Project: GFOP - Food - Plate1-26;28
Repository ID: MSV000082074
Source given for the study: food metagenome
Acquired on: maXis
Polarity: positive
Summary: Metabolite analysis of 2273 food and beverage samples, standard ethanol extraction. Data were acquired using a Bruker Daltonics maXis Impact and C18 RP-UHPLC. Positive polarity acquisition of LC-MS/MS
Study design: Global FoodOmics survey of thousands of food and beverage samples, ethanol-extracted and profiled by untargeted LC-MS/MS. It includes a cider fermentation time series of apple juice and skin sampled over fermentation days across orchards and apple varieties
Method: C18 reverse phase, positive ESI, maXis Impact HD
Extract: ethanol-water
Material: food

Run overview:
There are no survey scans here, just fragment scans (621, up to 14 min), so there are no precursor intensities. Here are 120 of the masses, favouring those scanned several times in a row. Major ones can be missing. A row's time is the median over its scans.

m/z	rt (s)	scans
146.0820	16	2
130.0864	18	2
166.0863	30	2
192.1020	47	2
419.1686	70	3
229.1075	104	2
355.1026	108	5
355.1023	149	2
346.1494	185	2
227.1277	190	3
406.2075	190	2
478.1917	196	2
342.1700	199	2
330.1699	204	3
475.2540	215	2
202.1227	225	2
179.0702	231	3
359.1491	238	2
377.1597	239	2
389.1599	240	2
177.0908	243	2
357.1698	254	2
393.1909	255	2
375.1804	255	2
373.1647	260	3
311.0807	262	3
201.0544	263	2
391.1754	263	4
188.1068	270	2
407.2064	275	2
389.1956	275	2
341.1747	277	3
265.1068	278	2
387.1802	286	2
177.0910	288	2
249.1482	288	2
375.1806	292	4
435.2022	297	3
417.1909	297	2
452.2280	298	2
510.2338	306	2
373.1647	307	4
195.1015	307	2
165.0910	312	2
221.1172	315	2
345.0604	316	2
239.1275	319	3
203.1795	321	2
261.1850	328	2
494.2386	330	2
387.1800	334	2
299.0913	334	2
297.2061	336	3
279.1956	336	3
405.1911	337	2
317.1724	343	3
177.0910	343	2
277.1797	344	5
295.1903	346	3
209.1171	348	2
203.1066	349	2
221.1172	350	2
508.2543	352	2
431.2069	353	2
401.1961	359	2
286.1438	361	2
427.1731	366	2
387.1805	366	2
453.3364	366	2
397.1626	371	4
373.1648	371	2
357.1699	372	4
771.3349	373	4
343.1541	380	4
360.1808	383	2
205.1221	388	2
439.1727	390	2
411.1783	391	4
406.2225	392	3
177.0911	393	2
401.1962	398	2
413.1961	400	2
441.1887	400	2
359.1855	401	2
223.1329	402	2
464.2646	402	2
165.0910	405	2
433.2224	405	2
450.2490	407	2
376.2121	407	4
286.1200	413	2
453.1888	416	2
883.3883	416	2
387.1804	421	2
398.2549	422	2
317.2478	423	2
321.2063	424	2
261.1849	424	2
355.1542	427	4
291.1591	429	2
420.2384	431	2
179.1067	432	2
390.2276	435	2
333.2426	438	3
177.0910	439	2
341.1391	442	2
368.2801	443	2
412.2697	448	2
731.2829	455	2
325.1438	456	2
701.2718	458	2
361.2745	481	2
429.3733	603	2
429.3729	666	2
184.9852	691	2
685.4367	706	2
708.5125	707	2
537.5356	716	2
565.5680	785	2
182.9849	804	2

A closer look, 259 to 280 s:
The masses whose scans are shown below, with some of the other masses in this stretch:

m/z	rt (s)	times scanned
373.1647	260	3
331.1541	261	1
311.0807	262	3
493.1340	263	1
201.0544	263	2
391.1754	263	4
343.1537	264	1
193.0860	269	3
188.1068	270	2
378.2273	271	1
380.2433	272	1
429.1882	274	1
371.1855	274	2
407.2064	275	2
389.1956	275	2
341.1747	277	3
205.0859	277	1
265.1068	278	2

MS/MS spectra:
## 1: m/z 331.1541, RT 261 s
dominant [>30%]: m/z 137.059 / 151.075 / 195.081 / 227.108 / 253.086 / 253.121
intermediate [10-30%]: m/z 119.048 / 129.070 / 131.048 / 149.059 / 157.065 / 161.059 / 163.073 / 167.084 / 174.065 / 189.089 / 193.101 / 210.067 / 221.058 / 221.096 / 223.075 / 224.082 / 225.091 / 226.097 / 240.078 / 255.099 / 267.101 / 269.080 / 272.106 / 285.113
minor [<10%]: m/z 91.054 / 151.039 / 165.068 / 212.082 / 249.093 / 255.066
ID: Likely formula C19H22O5 ([M+H]+, ion C19H23O5+).
Peak assignments:
  285.113: C17H17O4+ (loss of C2H6O)
  269.080: C16H13O4+
  267.101: C17H15O3+
  253.121: C17H17O2+ (loss of C2H6O3)
  253.086: C16H13O3+
  240.078: C15H12O3+•
  225.091: C15H13O2+ (loss of C4H10O3)
  221.096: C16H13O+
  210.067: C14H10O2+•
  195.081: C14H11O+ (loss of C5H12O4)
  193.101: C15H13+ (loss of C4H10O5)
  167.084: C13H11+ (loss of C6H12O5)
  161.059: C10H9O2+ (loss of C9H14O3)
  157.065: C11H9O+ (loss of C8H14O4)
  151.075: C9H11O2+ (loss of C10H12O3)
  151.039: C8H7O3+ (loss of C11H16O2)
  149.059: C9H9O2+ (loss of C10H14O3)
  131.048: C9H7O+
  129.070: C10H9+
  119.048: C8H7O+
  91.054: C7H7+

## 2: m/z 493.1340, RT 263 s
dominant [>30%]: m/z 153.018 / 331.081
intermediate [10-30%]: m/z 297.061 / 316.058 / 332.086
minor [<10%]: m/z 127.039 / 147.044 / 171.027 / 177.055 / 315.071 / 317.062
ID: The ion is C23H25O12+.
Peak assignments:
  331.081: C17H15O7+ (loss of C6H10O5)
  316.058: C16H12O7+•
  315.071: C13H15O9+ (loss of C10H10O3)
  177.055: C10H9O3+
  153.018: C7H5O4+
  147.044: C9H7O2+
  127.039: C6H7O3+

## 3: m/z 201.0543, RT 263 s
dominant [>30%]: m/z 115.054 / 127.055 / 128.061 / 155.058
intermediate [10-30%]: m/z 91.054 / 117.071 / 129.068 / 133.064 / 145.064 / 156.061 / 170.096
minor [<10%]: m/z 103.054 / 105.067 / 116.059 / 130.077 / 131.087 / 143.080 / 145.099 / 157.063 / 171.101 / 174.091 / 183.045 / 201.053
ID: The ion is C12H9O3+.
Peak assignments:
  201.053: precursor
  183.045: C12H7O2+ (loss of H2O)
  145.064: C10H9O+ (loss of C2O2)
  128.061: C10H8+•
  127.055: C10H7+ (loss of C2H2O3)
  117.071: C9H9+ (loss of C3O3)
  115.054: C9H7+ (loss of C3H2O3)
  103.054: C8H7+ (loss of C4H2O3)

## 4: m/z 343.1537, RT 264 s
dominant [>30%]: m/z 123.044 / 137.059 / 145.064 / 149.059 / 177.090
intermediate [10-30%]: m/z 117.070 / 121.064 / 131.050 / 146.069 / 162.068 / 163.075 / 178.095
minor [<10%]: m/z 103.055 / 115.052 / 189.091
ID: The ion is C20H23O5+. Likely class: Diarylheptanoids.
Peak assignments:
  189.091: C12H13O2+ (loss of C8H10O3)
  177.090: C11H13O2+ (loss of C9H10O3)
  163.075: C10H11O2+ (loss of C10H12O3)
  162.068: C10H10O2+•
  149.059: C9H9O2+ (loss of C11H14O3)
  145.064: C10H9O+ (loss of C10H14O4)
  123.044: C7H7O2+
  121.064: C8H9O+
  117.070: C9H9+
  103.055: C8H7+

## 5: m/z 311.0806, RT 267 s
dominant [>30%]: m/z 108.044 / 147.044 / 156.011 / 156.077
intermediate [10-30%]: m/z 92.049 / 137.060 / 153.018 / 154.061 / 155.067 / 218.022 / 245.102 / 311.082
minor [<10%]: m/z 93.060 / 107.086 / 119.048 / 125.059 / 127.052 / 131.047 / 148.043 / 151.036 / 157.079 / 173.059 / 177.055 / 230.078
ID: C12H14N4O4S, [M+H]+: Sulfadimethoxine or an isomer (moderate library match). COc1cc(NS(=O)(=O)c2ccc(N)cc2)nc(OC)n1 The isomer Sulfadoxine (COc1ncnc(NS(=O)(=O)c2ccc(N)cc2)c1OC) fits about as well. Belongs to Benzene and substituted derivatives.
Peak assignments:
  311.082: precursor
  245.102: C12H13N4O2+ (loss of H2O2S)
  218.022: C6H8N3O4S+ (loss of C6H7N)
  156.077: C6H10N3O2+ (loss of C6H5NO2S)
  156.011: C6H6NO2S+ (loss of C6H9N3O2)
  154.061: C6H8N3O2+ (loss of C6H7NO2S)
  125.059: C7H9O2+ (loss of C5H6N4O2S)
  108.044: C6H6NO+
  92.049: C6H6N+

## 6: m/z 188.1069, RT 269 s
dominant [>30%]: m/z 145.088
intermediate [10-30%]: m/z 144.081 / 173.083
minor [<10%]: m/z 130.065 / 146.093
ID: Likely formula C12H13NO ([M+H]+, ion C12H14NO+).
Peak assignments:
  173.083: C11H11NO+•
  145.088: C10H11N+•
  144.081: C10H10N+ (loss of C2H4O)
  130.065: C9H8N+ (loss of C3H6O)

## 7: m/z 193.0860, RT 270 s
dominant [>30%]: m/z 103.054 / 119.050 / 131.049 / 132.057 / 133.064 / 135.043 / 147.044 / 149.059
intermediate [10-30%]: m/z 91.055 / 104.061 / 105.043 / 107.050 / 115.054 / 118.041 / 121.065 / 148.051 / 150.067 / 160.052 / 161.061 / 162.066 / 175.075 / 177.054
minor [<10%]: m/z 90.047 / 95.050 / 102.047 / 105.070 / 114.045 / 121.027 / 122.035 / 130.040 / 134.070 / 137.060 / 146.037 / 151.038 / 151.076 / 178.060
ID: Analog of 3,4,5-trimethoxycinnamic aldehyde (COc1cc(C=CC=O)cc(OC)c1OC); mass difference -30.0106, -CH2O. Ion C11H13O3+, neutral C11H12O3. The scaffold is a hypothesis.
Peak assignments:
  177.054: C10H9O3+ (loss of CH4)
  175.075: C11H11O2+ (loss of H2O)
  160.052: C10H8O2+•
  149.059: C9H9O2+ (loss of C2H4O)
  147.044: C9H7O2+ (loss of C2H6O)
  135.043: C8H7O2+ (loss of C3H6O)
  133.064: C9H9O+ (loss of C2H4O2)
  132.057: C9H8O+•
  131.049: C9H7O+ (loss of C2H6O2)
  121.065: C8H9O+ (loss of C3H4O2)
  119.050: C8H7O+ (loss of C3H6O2)
  118.041: C8H6O+•
  115.054: C9H7+ (loss of C2H6O3)
  107.050: C7H7O+ (loss of C4H6O2)
  105.070: C8H9+ (loss of C3H4O3)
  104.061: C8H8+•
  103.054: C8H7+ (loss of C3H6O3)
  91.055: C7H7+ (loss of C4H6O3)

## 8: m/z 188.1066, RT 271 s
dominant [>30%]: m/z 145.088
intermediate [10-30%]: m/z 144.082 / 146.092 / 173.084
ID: Likely formula C12H13NO ([M+H]+, ion C12H14NO+).
Peak assignments:
  173.084: C11H11NO+•
  145.088: C10H11N+•

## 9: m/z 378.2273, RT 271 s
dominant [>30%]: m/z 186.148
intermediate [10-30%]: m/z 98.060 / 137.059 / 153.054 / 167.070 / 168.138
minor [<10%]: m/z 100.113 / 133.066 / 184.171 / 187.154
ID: Best ion formula, uncertain: C21H32NO5+.
Peak assignments:
  186.148: C10H20NO2+ (loss of C11H12O3)
  168.138: C10H18NO+
  167.070: C9H11O3+
  153.054: C8H9O3+
  133.066: C9H9O+
  98.060: C5H8NO+

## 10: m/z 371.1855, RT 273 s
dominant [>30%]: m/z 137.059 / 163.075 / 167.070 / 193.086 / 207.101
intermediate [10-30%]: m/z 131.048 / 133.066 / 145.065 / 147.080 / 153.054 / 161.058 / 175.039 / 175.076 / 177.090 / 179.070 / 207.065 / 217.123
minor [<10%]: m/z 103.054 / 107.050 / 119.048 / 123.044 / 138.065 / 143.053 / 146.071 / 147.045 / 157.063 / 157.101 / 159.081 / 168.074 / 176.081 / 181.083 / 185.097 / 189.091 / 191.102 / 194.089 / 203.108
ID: The ion is C22H27O5+. Possibly formed in the source.
Peak assignments:
  217.123: C14H17O2+ (loss of C8H10O3)
  207.101: C12H15O3+ (loss of C10H12O2)
  207.065: C11H11O4+ (loss of C11H16O)
  193.086: C11H13O3+ (loss of C11H14O2)
  189.091: C12H13O2+ (loss of C10H14O3)
  185.097: C13H13O+ (loss of C9H14O4)
  179.070: C10H11O3+ (loss of C12H16O2)
  177.090: C11H13O2+ (loss of C11H14O3)
  175.039: C10H7O3+ (loss of C12H20O2)
  167.070: C9H11O3+
  163.075: C10H11O2+
  159.081: C11H11O+
  157.101: C12H13+
  153.054: C8H9O3+
  147.080: C10H11O+
  145.065: C10H9O+
  123.044: C7H7O2+
  103.054: C8H7+

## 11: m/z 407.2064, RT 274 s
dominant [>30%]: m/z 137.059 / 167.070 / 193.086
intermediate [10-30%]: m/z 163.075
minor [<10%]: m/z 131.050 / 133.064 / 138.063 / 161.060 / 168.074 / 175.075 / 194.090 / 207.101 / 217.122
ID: Tentatively COc1cc(CCC(O)CC(O)CCc2cc(OC)c(O)c(OC)c2)ccc1O (C22H30O7, [M+H]+). Likely class: Diarylheptanoids.
Peak assignments:
  217.122: C14H17O2+ (loss of C8H14O5)
  207.101: C12H15O3+
  193.086: C11H13O3+
  175.075: C11H11O2+
  167.070: C9H11O3+
  163.075: C10H11O2+
  161.060: C10H9O2+
  133.064: C9H9O+
  131.050: C9H7O+
Candidates for C22H30O7 [M+H]+, with the chance of each:
  COc1cc(CCC(O)CC(O)CCc2cc(OC)c(O)c(OC)c2)ccc1O 66%
  something else 34%

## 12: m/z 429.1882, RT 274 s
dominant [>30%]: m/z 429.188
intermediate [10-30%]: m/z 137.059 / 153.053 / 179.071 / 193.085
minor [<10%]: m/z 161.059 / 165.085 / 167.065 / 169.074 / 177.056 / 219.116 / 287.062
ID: Elutes with scan 11, and together they fit one molecule, C22H30O7, as [M+H]+ there and [M+Na]+ here. The ion is then C22H30NaO7+.

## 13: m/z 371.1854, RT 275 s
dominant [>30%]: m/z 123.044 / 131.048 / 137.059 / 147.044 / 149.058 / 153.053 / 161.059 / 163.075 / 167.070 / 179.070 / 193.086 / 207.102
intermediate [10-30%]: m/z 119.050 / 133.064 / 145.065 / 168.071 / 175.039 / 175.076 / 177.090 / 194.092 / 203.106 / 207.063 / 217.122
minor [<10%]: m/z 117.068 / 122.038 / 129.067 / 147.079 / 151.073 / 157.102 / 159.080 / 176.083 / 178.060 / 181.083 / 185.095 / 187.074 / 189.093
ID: The ion is C22H27O5+. Possibly formed in the source.
Peak assignments:
  217.122: C14H17O2+ (loss of C8H10O3)
  207.102: C12H15O3+ (loss of C10H12O2)
  203.106: C13H15O2+ (loss of C9H12O3)
  193.086: C11H13O3+ (loss of C11H14O2)
  179.070: C10H11O3+ (loss of C12H16O2)
  177.090: C11H13O2+ (loss of C11H14O3)
  175.039: C10H7O3+ (loss of C12H20O2)
  167.070: C9H11O3+
  163.075: C10H11O2+
  161.059: C10H9O2+
  159.080: C11H11O+
  157.102: C12H13+
  147.044: C9H7O2+
  145.065: C10H9O+
  123.044: C7H7O2+
  119.050: C8H7O+

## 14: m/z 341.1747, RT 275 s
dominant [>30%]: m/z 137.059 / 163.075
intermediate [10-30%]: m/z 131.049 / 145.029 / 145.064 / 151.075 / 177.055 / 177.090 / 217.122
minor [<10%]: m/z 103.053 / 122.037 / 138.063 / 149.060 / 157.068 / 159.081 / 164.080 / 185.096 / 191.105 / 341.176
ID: The ion is C21H25O4+.
Peak assignments:
  341.176: precursor
  217.122: C14H17O2+ (loss of C7H8O2)
  185.096: C13H13O+ (loss of C8H12O3)
  177.090: C11H13O2+ (loss of C10H12O2)
  177.055: C10H9O3+ (loss of C11H16O)
  163.075: C10H11O2+ (loss of C11H14O2)
  151.075: C9H11O2+ (loss of C12H14O2)
  149.060: C9H9O2+ (loss of C12H16O2)
  145.064: C10H9O+ (loss of C11H16O3)
  145.029: C9H5O2+ (loss of C12H20O2)
  131.049: C9H7O+
Candidates, with the chance of each:
  COc1cc(CCC=CC(O)CCc2ccc(O)c(OC)c2)ccc1O as [M+H-H2O]+ 13%
  Octahydrocurcumin, COc1cc(CCC(O)CC(O)CCc2ccc(O)c(OC)c2)ccc1O as [M+H-2H2O]+ 8%
  COc1cc(C=CCCCC=Cc2ccc(O)c(OC)c2)ccc1O as [M+H]+ 3%
  something else 76%

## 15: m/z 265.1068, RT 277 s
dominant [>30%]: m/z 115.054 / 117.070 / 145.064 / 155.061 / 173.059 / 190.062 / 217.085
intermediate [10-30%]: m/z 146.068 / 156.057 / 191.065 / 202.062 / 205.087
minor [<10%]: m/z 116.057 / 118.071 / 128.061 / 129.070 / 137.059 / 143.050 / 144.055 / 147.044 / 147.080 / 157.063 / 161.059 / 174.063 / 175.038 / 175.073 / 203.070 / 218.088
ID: The ion is C14H17O5+.
Peak assignments:
  217.085: C13H13O3+ (loss of CH4O2)
  205.087: C12H13O3+ (loss of C2H4O2)
  203.070: C12H11O3+ (loss of C2H6O2)
  202.062: C12H10O3+•
  190.062: C11H10O3+•
  173.059: C11H9O2+ (loss of C3H8O3)
  161.059: C10H9O2+ (loss of C4H8O3)
  156.057: C11H8O+•
  147.080: C10H11O+ (loss of C4H6O4)
  147.044: C9H7O2+ (loss of C5H10O3)
  145.064: C10H9O+ (loss of C4H8O4)
  143.050: C10H7O+ (loss of C4H10O4)
  129.070: C10H9+ (loss of C4H8O5)
  117.070: C9H9+ (loss of C5H8O5)
  115.054: C9H7+ (loss of C5H10O5)
Candidates, with the chance of each:
  COC(=O)C=CC=Cc1cc(OC)c(O)c(OC)c1 as [M+H]+ 6%
  COc1cc(C2OCC3C(O)OCC23)cc(OC)c1O as [M+H-H2O]+ 5%
  something else 89%

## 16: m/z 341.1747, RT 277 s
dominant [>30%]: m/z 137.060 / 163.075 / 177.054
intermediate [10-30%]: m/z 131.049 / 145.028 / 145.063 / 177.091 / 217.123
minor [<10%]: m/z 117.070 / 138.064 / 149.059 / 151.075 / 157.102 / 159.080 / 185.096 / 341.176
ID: The ion is C21H25O4+.
Peak assignments:
  341.176: precursor
  185.096: C13H13O+ (loss of C8H12O3)
  177.091: C11H13O2+ (loss of C10H12O2)
  177.054: C10H9O3+ (loss of C11H16O)
  163.075: C10H11O2+ (loss of C11H14O2)
  159.080: C11H11O+ (loss of C10H14O3)
  157.102: C12H13+ (loss of C9H12O4)
  151.075: C9H11O2+ (loss of C12H14O2)
  145.028: C9H5O2+ (loss of C12H20O2)
  131.049: C9H7O+
  117.070: C9H9+
Candidates, with the chance of each:
  COc1cc(CCC=CC(O)CCc2ccc(O)c(OC)c2)ccc1O as [M+H-H2O]+ 13%
  Octahydrocurcumin, COc1cc(CCC(O)CC(O)CCc2ccc(O)c(OC)c2)ccc1O as [M+H-2H2O]+ 8%
  COc1cc(C=CCCCC=Cc2ccc(O)c(OC)c2)ccc1O as [M+H]+ 3%
  something else 76%

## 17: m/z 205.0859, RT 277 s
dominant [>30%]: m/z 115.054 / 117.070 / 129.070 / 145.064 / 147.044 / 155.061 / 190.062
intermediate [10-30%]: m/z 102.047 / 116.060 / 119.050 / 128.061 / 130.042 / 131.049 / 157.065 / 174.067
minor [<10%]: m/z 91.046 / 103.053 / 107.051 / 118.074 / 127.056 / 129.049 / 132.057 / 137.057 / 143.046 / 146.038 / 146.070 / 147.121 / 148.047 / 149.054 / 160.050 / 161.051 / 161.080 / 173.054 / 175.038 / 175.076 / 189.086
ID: The ion is C12H13O3+.
Peak assignments:
  190.062: C11H10O3+•
  175.076: C11H11O2+ (loss of CH2O)
  174.067: C11H10O2+•
  157.065: C11H9O+ (loss of CH4O2)
  147.044: C9H7O2+ (loss of C3H6O)
  145.064: C10H9O+ (loss of C2H4O2)
  131.049: C9H7O+ (loss of C3H6O2)
  130.042: C9H6O+•
  129.070: C10H9+ (loss of C2H4O3)
  128.061: C10H8+•
  117.070: C9H9+ (loss of C3H4O3)
  115.054: C9H7+ (loss of C3H6O3)

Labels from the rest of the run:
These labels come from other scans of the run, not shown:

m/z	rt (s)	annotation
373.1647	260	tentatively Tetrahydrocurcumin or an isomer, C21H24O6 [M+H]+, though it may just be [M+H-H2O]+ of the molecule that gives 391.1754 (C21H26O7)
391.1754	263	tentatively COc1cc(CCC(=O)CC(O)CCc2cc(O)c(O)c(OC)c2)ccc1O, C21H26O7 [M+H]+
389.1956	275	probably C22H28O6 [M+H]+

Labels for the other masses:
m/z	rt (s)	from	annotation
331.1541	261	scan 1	probably C19H22O5 [M+H]+
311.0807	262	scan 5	tentatively Sulfadimethoxine or an isomer, C12H14N4O4S [M+H]+, often an added standard
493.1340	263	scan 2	C23H25O12+
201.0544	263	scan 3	C12H9O3+
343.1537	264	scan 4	C20H23O5+
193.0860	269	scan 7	C11H13O3+
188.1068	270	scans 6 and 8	probably C12H13NO [M+H]+
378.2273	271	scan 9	tentatively C21H32NO5+
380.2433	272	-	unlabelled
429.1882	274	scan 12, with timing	probably [M+Na]+ of the molecule that gives 407.2064 (C22H30O7)
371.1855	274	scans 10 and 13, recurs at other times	C22H27O5+ (perhaps background, or a peak's tail)
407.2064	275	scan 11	tentatively COc1cc(CCC(O)CC(O)CCc2cc(OC)c(O)c(OC)c2)ccc1O, C22H30O7 [M+H]+
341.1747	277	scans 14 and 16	C21H25O4+
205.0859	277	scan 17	C12H13O3+
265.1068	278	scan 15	C14H17O5+

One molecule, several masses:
- At 275 s, 2 masses probably come from one molecule, tentatively COc1cc(CCC(O)CC(O)CCc2cc(OC)c(O)c(OC)c2)ccc1O (C22H30O7): 407.2064 [M+H]+ and 429.1882 [M+Na]+.